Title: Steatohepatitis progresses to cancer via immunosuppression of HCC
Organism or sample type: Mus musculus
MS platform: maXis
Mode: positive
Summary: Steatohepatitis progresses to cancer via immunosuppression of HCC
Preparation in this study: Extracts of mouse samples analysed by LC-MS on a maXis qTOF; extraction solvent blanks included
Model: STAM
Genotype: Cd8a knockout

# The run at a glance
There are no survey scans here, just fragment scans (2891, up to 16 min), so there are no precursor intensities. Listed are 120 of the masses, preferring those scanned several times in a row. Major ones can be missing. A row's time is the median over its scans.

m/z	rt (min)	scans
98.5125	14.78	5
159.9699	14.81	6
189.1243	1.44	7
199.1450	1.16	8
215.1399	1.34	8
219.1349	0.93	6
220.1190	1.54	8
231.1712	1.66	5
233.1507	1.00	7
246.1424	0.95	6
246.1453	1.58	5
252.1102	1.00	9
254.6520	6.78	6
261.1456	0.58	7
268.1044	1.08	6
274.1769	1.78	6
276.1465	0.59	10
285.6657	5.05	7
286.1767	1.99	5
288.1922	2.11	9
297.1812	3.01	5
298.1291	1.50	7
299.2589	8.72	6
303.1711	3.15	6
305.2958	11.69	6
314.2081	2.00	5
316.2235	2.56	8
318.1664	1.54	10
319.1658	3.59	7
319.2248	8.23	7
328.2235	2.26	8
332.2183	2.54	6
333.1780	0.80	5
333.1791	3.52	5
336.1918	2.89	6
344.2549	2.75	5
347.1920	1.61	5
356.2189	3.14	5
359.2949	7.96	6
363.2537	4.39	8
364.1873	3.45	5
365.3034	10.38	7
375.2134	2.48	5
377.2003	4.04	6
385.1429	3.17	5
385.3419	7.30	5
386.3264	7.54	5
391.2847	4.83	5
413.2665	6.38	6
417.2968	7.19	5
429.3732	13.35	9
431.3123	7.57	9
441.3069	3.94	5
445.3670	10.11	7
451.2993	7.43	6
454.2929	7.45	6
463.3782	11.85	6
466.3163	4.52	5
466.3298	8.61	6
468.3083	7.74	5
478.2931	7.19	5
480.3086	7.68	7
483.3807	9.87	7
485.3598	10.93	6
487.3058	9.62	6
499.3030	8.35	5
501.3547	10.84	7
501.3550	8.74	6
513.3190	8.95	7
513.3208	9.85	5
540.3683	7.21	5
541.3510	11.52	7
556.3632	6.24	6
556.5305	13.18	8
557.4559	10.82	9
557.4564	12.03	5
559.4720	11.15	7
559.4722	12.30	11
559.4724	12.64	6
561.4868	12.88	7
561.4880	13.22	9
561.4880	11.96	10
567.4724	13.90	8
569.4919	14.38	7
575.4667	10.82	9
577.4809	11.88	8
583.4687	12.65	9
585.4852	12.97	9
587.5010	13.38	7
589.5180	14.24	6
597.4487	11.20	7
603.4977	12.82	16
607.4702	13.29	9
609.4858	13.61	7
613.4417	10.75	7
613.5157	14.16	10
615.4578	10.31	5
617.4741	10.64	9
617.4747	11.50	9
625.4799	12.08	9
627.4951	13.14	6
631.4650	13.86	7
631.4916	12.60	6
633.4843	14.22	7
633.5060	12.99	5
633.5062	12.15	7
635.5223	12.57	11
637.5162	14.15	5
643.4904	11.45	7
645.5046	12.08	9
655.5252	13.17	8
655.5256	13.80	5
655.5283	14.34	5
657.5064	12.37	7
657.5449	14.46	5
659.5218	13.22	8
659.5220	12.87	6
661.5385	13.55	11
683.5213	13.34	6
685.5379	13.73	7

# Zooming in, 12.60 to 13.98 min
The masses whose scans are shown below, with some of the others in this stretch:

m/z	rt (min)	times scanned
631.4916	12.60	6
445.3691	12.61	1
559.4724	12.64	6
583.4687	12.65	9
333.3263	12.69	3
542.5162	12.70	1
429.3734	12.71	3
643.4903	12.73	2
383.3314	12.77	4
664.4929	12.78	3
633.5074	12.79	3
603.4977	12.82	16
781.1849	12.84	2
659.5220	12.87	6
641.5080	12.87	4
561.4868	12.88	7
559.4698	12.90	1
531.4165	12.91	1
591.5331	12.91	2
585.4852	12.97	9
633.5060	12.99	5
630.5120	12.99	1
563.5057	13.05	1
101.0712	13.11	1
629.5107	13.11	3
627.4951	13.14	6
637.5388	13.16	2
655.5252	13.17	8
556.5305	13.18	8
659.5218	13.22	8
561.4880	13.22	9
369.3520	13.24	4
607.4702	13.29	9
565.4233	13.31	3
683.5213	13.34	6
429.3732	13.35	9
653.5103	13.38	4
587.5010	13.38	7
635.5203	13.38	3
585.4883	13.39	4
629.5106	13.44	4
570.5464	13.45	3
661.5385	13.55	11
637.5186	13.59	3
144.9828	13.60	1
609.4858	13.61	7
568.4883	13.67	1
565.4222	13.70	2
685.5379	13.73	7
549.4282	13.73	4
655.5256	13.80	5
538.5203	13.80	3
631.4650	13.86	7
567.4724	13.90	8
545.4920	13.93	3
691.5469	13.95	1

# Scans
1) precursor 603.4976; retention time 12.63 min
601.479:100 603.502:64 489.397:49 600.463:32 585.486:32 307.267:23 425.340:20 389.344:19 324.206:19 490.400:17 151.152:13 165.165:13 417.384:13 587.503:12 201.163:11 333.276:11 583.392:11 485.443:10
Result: Ion formula probably C38H67O5+.

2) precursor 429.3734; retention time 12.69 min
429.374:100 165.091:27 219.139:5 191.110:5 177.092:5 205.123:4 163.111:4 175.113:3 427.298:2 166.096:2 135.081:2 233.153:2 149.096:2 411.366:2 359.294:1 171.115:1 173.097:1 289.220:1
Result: Ion formula C29H49O2+; adduct and structure open.
Peak formulas, by exact mass:
- 429.374: C29H49O2+ (precursor)
- 411.366: C29H47O+ (H2O lost)
- 359.294: C24H39O2+ (C5H10 lost)
- 289.220: C19H29O2+
- 233.153: C15H21O2+
- 219.139: C14H19O2+
- 205.123: C13H17O2+
- 177.092: C11H13O2+
- 175.113: C12H15O+
- 173.097: C12H13O+
- 165.091: C10H13O2+
- 163.111: C11H15O+
- 149.096: C10H13O+
- 135.081: C9H11O+

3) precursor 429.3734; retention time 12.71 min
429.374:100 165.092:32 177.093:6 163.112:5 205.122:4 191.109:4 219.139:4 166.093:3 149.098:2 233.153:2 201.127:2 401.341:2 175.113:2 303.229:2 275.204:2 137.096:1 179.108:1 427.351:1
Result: Ion formula C29H49O2+; adduct and structure open. Class: Prenol lipids.
Chance of each structure:
- Cc1c(C)c2c(c(C)c1O)C=CC(C)(CCCC(C)CCCC(C)CCCC(C)C)O2 as [M+H]+ (0.12)
- Tocopherylquinone, CC1=C(C)C(=O)C(CCC(C)(O)CCCC(C)CCCC(C)CCCC(C)C)=C(C)C1=O as [M+H-H2O]+ (0.09)
- Cc1c(C)c2c(c(C)c1O)CCC(C)(CCCC(C)CCCC(C)CCCC(C)(C)O)O2 as [M+H-H2O]+ (0.04)
- 13-hydroxy-alpha-tocopherol, Cc1c(C)c2c(c(C)c1O)CCC(C)(CCCC(C)CCCC(C)CCCC(C)CO)O2 as [M+H-H2O]+ (0.03)
- none of these (0.72)
Peak formulas, by exact mass:
- 429.374: C29H49O2+ (precursor)
- 401.341: C27H45O2+ (C2H4 lost)
- 303.229: C20H31O2+
- 275.204: C18H27O2+
- 233.153: C15H21O2+
- 219.139: C14H19O2+
- 205.122: C13H17O2+
- 201.127: C14H17O+
- 191.109: C12H15O2+
- 179.108: C11H15O2+
- 177.093: C11H13O2+
- 175.113: C12H15O+
- 165.092: C10H13O2+
- 163.112: C11H15O+
- 137.096: C9H13O+

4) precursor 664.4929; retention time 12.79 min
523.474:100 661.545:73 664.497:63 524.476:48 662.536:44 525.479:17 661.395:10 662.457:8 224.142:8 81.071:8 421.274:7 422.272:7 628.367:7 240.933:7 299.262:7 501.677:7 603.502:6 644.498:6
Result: phosphatidylethanolamine; PE 30:0; C35H70NO8P; [M+H]+.
Peak formulas, by exact mass:
- 664.497: C35H71NO8P+ (precursor)
- 523.474: C33H63O4+
- 421.274: C21H42O6P+
- 81.071: C6H9+

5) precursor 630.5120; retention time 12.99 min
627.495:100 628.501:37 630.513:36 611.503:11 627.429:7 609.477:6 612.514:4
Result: Ion formula probably C37H69NNaO5+. This ion alone may not settle the call. Some main peaks are unassigned, so the spectrum may be mixed.

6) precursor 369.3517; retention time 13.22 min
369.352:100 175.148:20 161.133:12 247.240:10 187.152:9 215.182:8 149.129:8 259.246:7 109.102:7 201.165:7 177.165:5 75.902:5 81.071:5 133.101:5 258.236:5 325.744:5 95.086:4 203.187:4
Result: Ion formula C27H45+; adduct and structure open.
Chance of each structure for C27H46O [M+H-H2O]+:
- Cholesterol, CC(C)CCCC(C)C1CCC2C3CC=C4CC(O)CCC4(C)C3CCC12C (0.10)
- none of these (0.90)
Peak formulas, by exact mass:
- 369.352: C27H45+ (precursor)
- 247.240: C18H31+
- 215.182: C16H23+
- 201.165: C15H21+
- 177.165: C13H21+
- 175.148: C13H19+
- 161.133: C12H17+
- 133.101: C10H13+
- 109.102: C8H13+
- 95.086: C7H11+
- 81.071: C6H9+

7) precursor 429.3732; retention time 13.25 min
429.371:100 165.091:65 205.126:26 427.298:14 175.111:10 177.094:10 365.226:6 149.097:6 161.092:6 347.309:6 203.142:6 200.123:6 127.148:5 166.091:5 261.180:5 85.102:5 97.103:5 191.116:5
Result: Ion formula C29H49O2+; adduct and structure open.
Peak formulas, by exact mass:
- 429.371: C29H49O2+ (precursor)
- 203.142: C14H19O+
- 175.111: C12H15O+
- 165.091: C10H13O2+
- 149.097: C10H13O+
- 127.148: C9H19+
- 85.102: C6H13+

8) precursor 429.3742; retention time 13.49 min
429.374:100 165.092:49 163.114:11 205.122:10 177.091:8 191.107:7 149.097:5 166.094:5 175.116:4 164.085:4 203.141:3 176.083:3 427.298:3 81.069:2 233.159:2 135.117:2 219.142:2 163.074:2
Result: Ion formula C29H49O2+; adduct and structure open. Class: Prenol lipids.
Peak formulas, by exact mass:
- 429.374: C29H49O2+ (precursor)
- 205.122: C13H17O2+
- 191.107: C12H15O2+
- 177.091: C11H13O2+
- 165.092: C10H13O2+
- 163.114: C11H15O+
- 163.074: C10H11O2+
- 149.097: C10H13O+
- 135.117: C10H15+
- 81.069: C6H9+

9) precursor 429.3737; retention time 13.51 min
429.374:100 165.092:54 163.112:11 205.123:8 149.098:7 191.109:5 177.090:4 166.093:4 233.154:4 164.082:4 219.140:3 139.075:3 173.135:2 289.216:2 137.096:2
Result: Ion formula C29H49O2+; adduct and structure open. Class: Prenol lipids.
Chance of each structure:
- Cc1c(C)c2c(c(C)c1O)C=CC(C)(CCCC(C)CCCC(C)CCCC(C)C)O2 as [M+H]+ (0.12)
- Tocopherylquinone, CC1=C(C)C(=O)C(CCC(C)(O)CCCC(C)CCCC(C)CCCC(C)C)=C(C)C1=O as [M+H-H2O]+ (0.09)
- Cc1c(C)c2c(c(C)c1O)CCC(C)(CCCC(C)CCCC(C)CCCC(C)(C)O)O2 as [M+H-H2O]+ (0.04)
- 13-hydroxy-alpha-tocopherol, Cc1c(C)c2c(c(C)c1O)CCC(C)(CCCC(C)CCCC(C)CCCC(C)CO)O2 as [M+H-H2O]+ (0.03)
- none of these (0.72)
Peak formulas, by exact mass:
- 429.374: C29H49O2+ (precursor)
- 289.216: C19H29O2+
- 233.154: C15H21O2+
- 219.140: C14H19O2+
- 205.123: C13H17O2+
- 191.109: C12H15O2+
- 177.090: C11H13O2+
- 165.092: C10H13O2+
- 163.112: C11H15O+
- 149.098: C10H13O+
- 139.075: C8H11O2+
- 137.096: C9H13O+

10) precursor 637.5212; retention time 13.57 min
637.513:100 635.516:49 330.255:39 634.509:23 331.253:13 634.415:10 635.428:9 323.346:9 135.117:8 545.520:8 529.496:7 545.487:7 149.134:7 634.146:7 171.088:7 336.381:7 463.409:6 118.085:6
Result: Small ions: 149.134 C11H17+. No formula scored well. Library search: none.

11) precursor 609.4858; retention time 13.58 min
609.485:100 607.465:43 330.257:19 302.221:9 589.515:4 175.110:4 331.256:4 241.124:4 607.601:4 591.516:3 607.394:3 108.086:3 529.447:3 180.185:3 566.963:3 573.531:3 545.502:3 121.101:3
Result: Ion formula probably C40H65O4+. A better scan would help confirm this.

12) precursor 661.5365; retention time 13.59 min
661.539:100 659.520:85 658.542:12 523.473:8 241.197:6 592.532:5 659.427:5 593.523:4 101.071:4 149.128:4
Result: Likely inorganic or metal-containing ion. A better scan would help confirm this.

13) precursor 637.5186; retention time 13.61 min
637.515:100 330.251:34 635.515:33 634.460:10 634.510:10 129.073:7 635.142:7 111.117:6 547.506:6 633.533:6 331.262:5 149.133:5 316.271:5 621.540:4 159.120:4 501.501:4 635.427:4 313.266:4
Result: Small ions: 149.133 C11H17+, 111.117 C8H15+. No formula scored well. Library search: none.

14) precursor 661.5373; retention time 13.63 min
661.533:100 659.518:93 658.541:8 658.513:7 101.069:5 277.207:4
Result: Likely inorganic or metal-containing ion. A better scan would help confirm this.

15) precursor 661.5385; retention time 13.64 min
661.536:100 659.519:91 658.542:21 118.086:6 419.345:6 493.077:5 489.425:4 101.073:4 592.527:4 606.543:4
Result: Likely inorganic or metal-containing ion. A better scan would help confirm this.

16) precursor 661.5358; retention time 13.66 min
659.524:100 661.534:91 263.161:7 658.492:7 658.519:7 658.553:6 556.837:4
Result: Likely inorganic or metal-containing ion. A better scan would help confirm this.

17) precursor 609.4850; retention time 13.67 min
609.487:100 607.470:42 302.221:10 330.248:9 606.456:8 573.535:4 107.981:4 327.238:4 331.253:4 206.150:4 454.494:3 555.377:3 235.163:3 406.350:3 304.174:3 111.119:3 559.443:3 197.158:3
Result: Ion formula probably C40H65O4+. A better scan would help confirm this.

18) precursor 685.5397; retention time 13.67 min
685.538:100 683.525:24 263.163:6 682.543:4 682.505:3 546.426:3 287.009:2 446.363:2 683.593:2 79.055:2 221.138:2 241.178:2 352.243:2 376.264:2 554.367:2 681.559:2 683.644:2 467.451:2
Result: Small ions: 79.055 C6H7+. Candidate ion formulas, none certain: C43H73O6+ 0.31. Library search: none.

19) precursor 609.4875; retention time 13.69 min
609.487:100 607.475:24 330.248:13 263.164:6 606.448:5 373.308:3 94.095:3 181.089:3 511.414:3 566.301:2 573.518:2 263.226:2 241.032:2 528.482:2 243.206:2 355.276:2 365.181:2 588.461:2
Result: Ion formula probably C40H65O4+. A better scan would help confirm this.

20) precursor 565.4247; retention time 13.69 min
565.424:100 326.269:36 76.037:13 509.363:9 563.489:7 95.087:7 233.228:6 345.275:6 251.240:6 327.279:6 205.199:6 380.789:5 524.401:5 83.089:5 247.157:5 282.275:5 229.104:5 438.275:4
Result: Mass differences fit C4H8 to 509.363. Small ions: 95.087 C7H11+. No formula scored well. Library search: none.

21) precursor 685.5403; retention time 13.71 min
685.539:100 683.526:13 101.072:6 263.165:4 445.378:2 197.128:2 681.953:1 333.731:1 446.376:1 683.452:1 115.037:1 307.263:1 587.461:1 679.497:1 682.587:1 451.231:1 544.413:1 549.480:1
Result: Small ions: 101.072 C4H9N2O+. No formula scored well. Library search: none.

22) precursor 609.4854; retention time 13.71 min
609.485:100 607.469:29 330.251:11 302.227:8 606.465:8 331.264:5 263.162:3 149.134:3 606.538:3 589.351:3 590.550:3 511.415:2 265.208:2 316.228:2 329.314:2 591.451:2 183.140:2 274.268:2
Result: Ion formula probably C40H65O4+. A better scan would help confirm this.

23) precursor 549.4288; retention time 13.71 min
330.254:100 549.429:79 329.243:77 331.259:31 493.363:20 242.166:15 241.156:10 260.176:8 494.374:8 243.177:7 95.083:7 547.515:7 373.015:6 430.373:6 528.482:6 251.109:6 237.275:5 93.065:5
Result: Mass differences fit C4H8 to 493.363. Candidate ion formulas, none certain: C32H57N2O5+ 0.09. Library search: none.

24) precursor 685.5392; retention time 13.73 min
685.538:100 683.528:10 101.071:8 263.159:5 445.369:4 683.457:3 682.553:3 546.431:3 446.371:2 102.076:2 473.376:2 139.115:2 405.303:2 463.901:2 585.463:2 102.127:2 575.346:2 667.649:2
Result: Small ions: 102.127 C6H16N+, 101.071 C4H9N2O+. No formula scored well. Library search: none.

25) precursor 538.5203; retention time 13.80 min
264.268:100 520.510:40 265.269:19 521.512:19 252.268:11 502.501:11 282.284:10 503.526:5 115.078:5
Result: The fragments point to ceramide: Cer 18:1;O2/16:0, C34H67NO3, [M+H]+. Double-bond positions are not determined.
Peak formulas, by exact mass:
- 520.510: C34H66NO2+ (H2O lost)
- 502.501: C34H64NO+ (2 H2O lost)
- 264.268: C18H34N+
- 252.268: C17H34N+

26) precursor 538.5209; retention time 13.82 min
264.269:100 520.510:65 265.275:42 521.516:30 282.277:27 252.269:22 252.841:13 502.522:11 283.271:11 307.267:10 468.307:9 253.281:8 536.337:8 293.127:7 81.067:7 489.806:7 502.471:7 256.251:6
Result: ceramide; Cer 18:1;O2/16:0; C34H67NO3; [M+H]+.
Peak formulas, by exact mass:
- 520.510: C34H66NO2+ (H2O lost)
- 282.277: C18H36NO+
- 264.269: C18H34N+
- 252.269: C17H34N+

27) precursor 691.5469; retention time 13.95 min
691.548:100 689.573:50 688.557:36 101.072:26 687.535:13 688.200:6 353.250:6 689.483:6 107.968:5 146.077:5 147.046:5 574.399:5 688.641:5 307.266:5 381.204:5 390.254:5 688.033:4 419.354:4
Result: Small ions: 101.072 C4H9N2O+. No formula scored well. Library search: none.

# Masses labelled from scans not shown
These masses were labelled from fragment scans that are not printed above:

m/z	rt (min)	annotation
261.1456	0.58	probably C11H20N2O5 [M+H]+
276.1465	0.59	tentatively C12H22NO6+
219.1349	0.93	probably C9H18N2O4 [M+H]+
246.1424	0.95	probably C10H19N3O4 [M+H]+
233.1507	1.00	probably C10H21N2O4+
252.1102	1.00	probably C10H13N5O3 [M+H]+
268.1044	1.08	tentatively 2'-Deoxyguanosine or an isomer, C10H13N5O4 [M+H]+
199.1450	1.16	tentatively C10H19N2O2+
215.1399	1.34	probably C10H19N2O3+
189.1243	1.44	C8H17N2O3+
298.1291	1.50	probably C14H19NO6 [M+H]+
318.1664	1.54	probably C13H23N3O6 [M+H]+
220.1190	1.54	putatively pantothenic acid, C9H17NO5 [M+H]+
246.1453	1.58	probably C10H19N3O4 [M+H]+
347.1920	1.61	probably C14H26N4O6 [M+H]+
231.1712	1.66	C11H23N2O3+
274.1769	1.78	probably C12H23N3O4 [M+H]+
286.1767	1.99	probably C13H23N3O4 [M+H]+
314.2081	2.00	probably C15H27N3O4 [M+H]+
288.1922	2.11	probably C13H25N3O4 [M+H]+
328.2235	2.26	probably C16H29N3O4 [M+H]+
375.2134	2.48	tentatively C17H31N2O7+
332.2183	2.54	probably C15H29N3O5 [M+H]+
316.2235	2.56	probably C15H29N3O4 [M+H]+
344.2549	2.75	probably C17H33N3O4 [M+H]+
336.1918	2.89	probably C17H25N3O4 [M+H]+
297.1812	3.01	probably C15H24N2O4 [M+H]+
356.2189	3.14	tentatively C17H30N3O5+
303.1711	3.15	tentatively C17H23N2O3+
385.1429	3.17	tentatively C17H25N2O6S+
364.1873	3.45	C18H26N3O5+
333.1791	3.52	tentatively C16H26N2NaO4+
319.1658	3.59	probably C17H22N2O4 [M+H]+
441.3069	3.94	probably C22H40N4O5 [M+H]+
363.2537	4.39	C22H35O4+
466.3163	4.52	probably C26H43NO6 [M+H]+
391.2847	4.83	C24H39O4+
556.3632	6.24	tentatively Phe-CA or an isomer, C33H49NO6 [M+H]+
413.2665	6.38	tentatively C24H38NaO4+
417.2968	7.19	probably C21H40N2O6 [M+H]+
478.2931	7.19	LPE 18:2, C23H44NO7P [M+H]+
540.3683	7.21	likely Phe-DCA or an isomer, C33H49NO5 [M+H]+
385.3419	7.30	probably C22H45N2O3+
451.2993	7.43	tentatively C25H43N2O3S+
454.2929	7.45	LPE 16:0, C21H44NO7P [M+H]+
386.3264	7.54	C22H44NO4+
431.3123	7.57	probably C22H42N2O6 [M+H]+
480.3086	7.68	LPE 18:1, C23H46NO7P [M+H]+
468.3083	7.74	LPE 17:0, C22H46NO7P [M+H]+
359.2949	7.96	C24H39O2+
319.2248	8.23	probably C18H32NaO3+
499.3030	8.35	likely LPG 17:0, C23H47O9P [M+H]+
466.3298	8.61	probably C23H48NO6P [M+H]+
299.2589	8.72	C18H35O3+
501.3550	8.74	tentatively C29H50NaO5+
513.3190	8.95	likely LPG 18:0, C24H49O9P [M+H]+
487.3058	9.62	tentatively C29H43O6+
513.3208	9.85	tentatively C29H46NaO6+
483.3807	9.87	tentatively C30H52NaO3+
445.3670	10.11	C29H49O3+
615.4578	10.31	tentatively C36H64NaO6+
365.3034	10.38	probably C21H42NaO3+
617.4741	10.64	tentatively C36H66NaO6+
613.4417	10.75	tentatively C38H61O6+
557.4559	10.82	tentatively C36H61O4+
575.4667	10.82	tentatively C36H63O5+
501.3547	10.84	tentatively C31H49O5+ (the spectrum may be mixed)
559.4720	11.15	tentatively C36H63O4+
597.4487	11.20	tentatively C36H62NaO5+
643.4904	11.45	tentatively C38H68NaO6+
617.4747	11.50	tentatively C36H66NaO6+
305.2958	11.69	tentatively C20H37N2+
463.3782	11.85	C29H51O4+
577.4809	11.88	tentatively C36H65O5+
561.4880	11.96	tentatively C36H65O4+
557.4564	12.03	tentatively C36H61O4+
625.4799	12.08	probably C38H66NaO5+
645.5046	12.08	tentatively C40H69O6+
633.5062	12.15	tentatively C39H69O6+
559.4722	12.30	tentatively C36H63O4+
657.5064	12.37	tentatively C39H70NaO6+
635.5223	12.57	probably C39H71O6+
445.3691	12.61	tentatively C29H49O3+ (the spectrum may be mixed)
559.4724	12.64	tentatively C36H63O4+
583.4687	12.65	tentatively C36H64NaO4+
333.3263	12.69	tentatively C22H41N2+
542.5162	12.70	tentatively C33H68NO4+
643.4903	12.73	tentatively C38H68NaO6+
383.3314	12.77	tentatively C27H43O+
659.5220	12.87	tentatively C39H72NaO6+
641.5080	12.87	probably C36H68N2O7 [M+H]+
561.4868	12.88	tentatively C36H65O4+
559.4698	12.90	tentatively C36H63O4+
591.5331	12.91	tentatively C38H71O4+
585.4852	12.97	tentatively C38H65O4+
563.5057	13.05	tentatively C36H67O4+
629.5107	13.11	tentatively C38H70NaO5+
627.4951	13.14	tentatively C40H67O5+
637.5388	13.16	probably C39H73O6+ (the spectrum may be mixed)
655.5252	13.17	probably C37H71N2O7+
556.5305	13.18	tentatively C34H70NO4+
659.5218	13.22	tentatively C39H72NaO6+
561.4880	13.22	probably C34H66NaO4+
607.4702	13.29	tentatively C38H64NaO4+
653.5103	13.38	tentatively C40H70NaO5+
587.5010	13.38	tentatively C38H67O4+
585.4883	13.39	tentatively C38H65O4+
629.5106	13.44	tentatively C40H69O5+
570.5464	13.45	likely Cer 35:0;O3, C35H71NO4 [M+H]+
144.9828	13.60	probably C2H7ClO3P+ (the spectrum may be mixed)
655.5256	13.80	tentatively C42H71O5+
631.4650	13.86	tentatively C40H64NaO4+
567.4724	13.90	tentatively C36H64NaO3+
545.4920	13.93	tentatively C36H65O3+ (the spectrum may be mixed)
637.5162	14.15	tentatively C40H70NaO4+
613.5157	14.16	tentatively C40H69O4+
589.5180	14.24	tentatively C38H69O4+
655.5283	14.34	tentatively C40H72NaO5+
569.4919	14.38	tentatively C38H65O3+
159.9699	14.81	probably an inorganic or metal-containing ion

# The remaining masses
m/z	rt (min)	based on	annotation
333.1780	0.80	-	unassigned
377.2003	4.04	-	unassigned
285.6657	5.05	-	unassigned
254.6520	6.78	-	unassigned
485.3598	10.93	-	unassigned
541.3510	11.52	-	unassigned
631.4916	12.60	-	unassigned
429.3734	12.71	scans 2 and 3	C29H49O2+
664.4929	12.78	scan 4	PE 30:0, C35H70NO8P [M+H]+
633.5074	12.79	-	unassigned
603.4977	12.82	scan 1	tentatively C38H67O5+
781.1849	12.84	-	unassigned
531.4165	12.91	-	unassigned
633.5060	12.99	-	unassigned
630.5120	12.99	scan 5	tentatively C37H69NNaO5+ (the spectrum may be mixed)
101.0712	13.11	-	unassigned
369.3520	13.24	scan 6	C27H45+
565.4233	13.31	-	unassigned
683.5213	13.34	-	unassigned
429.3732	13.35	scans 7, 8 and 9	C29H49O2+
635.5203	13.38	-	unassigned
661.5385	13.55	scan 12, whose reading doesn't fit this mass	unassigned
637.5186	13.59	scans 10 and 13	unassigned
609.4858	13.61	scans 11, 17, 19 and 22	tentatively C40H65O4+
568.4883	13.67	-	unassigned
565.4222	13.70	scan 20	unassigned
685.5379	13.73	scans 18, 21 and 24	unassigned
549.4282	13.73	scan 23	unassigned
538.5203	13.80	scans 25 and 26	Cer 18:1;O2/16:0, C34H67NO3 [M+H]+
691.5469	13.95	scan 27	unassigned
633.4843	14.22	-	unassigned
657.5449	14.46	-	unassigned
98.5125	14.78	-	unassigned